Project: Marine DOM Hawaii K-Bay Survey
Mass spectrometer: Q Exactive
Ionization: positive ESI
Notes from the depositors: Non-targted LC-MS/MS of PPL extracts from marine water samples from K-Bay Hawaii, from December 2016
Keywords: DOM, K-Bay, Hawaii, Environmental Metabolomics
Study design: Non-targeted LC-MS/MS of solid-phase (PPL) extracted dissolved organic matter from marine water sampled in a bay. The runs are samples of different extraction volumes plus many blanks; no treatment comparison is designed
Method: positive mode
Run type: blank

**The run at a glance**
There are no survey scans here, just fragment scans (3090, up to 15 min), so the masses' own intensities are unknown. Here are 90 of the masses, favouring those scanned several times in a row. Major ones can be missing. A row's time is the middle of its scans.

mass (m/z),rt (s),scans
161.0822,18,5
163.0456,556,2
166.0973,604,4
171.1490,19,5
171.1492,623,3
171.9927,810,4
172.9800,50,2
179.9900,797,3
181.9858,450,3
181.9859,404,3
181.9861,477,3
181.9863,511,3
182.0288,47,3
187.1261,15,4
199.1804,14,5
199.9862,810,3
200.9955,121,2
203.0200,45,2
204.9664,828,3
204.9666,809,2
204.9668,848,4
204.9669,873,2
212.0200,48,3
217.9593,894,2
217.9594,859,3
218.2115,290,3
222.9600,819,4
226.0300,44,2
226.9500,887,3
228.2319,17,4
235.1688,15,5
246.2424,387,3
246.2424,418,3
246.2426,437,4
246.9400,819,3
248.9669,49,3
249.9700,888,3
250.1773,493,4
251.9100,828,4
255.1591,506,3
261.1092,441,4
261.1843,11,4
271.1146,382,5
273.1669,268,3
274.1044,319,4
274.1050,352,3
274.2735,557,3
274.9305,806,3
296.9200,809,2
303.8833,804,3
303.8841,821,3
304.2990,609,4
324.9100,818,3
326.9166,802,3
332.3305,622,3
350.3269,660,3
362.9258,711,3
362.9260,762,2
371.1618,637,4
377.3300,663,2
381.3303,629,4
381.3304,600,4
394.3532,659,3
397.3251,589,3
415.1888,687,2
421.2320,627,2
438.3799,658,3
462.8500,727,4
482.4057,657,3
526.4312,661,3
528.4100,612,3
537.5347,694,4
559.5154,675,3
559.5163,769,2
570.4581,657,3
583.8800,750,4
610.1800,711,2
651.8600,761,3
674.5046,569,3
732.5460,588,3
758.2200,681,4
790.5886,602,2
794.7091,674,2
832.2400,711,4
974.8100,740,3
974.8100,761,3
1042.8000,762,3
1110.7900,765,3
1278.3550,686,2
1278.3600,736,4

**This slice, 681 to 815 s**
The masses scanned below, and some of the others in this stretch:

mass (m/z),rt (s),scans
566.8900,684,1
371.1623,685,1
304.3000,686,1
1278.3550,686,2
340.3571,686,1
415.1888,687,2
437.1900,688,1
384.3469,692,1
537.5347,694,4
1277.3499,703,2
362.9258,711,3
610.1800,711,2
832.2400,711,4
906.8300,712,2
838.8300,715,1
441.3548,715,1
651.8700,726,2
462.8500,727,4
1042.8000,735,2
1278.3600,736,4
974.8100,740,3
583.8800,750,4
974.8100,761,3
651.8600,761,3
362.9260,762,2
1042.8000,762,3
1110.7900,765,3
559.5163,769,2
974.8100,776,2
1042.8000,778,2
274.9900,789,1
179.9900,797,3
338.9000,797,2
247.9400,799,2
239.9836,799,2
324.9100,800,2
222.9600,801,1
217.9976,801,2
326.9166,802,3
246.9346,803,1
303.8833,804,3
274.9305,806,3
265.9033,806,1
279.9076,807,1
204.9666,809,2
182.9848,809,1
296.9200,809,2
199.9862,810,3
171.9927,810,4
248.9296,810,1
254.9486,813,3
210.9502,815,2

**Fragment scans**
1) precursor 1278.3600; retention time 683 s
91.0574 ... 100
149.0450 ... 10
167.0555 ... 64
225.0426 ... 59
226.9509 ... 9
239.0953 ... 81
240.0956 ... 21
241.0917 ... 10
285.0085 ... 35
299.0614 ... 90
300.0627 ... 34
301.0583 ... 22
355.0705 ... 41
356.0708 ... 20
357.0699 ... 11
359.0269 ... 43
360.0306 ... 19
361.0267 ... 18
Likely siloxane background ion.

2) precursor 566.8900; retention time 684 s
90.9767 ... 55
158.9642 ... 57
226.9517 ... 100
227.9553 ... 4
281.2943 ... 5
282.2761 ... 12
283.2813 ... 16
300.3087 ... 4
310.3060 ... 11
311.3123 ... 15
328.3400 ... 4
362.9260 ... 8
Likely salt cluster ion.

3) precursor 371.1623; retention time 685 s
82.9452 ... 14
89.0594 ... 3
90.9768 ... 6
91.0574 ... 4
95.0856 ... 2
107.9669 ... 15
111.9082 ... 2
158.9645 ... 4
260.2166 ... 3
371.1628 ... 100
Likely siloxane background ion. This scan alone may not settle the call.

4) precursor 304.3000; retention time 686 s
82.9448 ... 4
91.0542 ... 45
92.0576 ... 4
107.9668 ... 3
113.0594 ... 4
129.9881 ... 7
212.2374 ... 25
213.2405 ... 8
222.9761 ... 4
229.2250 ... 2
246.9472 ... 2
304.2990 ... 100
Benzododecinium, CCCCCCCCCCCC[N+](C)(C)Cc1ccccc1 or a close isomer (C21H38N, [M]+). Likely class: Benzene and substituted derivatives. This scan alone may not settle the call.
Annotated peaks:
m/z 91.0542 C7H7+
m/z 212.2374 C14H30N+ (C7H8 lost)
m/z 304.2990 C21H38N+ precursor

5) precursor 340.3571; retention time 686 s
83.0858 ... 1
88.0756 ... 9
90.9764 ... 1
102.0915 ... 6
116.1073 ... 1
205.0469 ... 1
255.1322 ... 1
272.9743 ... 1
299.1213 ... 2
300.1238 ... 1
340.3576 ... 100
[M+H]+ of C22H45NO; a weak lead is Docosanamide, CCCCCCCCCCCCCCCCCCCCCC(N)=O or something close to it. Likely class: Fatty Acyls.
Annotated peaks:
m/z 83.0858 C6H11+
m/z 88.0756 C4H10NO+
m/z 102.0915 C5H12NO+
m/z 116.1073 C6H14NO+
m/z 340.3576 C22H46NO+ precursor

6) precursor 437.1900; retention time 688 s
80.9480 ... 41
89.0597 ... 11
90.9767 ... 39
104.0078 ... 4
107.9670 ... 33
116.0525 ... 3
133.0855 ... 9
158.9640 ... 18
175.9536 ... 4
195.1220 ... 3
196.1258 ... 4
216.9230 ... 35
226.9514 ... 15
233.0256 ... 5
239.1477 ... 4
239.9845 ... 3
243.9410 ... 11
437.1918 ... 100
Not annotated.

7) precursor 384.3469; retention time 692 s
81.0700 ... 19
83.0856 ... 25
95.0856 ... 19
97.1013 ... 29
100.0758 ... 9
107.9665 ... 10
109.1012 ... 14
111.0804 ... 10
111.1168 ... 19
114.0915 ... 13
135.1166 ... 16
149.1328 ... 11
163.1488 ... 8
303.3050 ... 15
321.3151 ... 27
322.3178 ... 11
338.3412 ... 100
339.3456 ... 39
C23H46NO3+; most likely C23H45NO3 as [M+H]+. No structure assigned.
Annotated peaks:
m/z 81.0700 C6H9+
m/z 83.0856 C6H11+
m/z 95.0856 C7H11+
m/z 97.1013 C7H13+
m/z 100.0758 C5H10NO+
m/z 109.1012 C8H13+
m/z 111.0804 C7H11O+
m/z 111.1168 C8H15+
m/z 114.0915 C6H12NO+
m/z 135.1166 C10H15+
m/z 149.1328 C11H17+
m/z 163.1488 C12H19+
m/z 303.3050 C22H39+
m/z 321.3151 C22H41O+ (CH5NO2 lost)
m/z 338.3412 C22H44NO+ (CH2O2 lost)
Candidates for C23H45NO3 [M+H]+, with the chance of each:
23-amino-23-oxotricosanoic acid, NC(=O)CCCCCCCCCCCCCCCCCCCCCC(=O)O 9%
2-amino-8-oxotricosanoic acid, CCCCCCCCCCCCCCCC(=O)CCCCCC(N)C(=O)O 5%
none of these 86%

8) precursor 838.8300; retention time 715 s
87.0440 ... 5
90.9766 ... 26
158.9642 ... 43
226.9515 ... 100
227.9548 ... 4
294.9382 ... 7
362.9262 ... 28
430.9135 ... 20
Reads as salt cluster ion (C9H8O17F12P2Na7+). This scan alone may not settle the call.

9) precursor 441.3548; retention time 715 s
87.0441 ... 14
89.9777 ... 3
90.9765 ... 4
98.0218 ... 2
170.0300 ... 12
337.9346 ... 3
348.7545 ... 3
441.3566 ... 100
Ion formula C24H50NaO5+; adduct and structure open. Another ion of the same compound would help confirm this.

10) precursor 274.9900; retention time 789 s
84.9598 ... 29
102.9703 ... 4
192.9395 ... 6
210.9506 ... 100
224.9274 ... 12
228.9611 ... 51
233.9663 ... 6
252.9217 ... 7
Likely inorganic or metal-containing ion.

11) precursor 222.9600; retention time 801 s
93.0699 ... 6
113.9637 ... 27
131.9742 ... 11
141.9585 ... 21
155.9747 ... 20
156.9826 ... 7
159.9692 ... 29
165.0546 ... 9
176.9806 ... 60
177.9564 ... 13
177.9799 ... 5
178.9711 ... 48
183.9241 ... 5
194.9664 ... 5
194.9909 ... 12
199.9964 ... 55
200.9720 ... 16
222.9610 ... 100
Likely inorganic or metal-containing ion.

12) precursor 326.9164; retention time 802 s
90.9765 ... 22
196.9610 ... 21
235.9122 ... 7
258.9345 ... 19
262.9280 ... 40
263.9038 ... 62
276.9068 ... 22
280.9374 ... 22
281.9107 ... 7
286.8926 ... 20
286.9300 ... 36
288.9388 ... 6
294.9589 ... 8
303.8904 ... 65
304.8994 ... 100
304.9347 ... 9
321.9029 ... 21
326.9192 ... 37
Likely inorganic or metal-containing ion.

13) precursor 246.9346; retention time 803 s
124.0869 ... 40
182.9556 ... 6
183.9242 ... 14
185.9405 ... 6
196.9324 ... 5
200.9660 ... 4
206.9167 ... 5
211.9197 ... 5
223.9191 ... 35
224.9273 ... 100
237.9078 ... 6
Likely inorganic or metal-containing ion.

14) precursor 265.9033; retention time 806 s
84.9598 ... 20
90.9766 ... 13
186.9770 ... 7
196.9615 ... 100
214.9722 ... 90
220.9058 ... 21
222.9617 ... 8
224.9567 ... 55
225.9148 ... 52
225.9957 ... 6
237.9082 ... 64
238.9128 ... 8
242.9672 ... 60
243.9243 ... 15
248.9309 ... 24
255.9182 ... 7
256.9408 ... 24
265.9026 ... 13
Likely inorganic or metal-containing ion.

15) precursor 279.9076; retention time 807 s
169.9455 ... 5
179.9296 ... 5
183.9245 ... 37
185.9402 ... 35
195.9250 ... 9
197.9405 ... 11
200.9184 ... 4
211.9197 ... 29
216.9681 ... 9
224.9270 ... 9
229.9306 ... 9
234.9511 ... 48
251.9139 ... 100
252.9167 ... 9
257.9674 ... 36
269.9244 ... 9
Likely inorganic or metal-containing ion.

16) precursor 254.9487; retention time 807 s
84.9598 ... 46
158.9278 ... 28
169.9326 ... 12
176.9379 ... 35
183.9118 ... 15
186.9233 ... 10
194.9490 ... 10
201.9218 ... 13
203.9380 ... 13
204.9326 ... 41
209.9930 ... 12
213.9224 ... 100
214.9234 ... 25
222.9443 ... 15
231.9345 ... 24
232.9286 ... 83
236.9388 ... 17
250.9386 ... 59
Likely inorganic or metal-containing ion.

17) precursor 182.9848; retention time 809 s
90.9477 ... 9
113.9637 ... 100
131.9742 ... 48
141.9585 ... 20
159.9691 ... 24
Likely inorganic or metal-containing ion.

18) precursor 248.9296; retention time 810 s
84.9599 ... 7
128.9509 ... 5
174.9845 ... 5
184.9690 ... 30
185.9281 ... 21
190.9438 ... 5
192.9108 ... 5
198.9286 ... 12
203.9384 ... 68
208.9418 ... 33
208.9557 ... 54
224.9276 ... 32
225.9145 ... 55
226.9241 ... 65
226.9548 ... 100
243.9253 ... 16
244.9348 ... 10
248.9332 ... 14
Likely inorganic or metal-containing ion.

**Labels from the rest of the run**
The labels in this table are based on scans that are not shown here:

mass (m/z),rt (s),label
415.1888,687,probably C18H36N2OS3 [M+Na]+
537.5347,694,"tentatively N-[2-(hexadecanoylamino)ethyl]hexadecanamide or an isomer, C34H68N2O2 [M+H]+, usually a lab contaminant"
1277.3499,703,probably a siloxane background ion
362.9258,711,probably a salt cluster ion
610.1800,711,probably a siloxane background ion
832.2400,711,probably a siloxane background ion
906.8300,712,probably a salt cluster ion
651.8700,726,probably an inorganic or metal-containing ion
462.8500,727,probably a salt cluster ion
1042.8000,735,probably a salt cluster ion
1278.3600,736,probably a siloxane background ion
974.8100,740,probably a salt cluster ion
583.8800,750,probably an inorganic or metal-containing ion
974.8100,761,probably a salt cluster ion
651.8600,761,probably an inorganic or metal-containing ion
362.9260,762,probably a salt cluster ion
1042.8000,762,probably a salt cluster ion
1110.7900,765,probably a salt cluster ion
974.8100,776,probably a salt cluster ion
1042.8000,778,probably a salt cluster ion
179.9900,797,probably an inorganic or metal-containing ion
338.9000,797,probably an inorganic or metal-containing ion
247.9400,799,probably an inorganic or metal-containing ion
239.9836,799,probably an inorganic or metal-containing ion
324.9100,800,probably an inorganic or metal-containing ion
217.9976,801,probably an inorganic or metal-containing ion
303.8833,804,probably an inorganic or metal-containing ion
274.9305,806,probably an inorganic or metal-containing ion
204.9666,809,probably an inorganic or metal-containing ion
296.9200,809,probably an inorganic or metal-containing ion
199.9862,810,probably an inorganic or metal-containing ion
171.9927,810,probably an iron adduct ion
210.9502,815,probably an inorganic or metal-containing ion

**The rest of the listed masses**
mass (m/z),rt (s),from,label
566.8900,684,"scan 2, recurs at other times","probably a salt cluster ion (perhaps background, or a peak's tail)"
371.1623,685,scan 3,probably a siloxane background ion
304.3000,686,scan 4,"likely Benzododecinium or an isomer, C21H38N [M]+, usually a lab contaminant"
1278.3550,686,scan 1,probably a siloxane background ion
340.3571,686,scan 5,"tentatively Docosanamide or an isomer, C22H45NO [M+H]+, usually a lab contaminant"
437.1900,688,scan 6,unknown
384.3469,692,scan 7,probably C23H45NO3 [M+H]+
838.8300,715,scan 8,probably a salt cluster ion
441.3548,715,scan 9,probably C24H50NaO5+
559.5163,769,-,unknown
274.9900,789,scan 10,probably an inorganic or metal-containing ion
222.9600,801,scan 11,probably an inorganic or metal-containing ion
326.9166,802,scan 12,probably an inorganic or metal-containing ion
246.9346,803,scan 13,probably an inorganic or metal-containing ion
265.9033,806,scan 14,probably an inorganic or metal-containing ion
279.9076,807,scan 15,probably an inorganic or metal-containing ion
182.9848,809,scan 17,probably an inorganic or metal-containing ion
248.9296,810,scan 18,probably an inorganic or metal-containing ion
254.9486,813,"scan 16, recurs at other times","probably an inorganic or metal-containing ion (perhaps background, or a peak's tail)"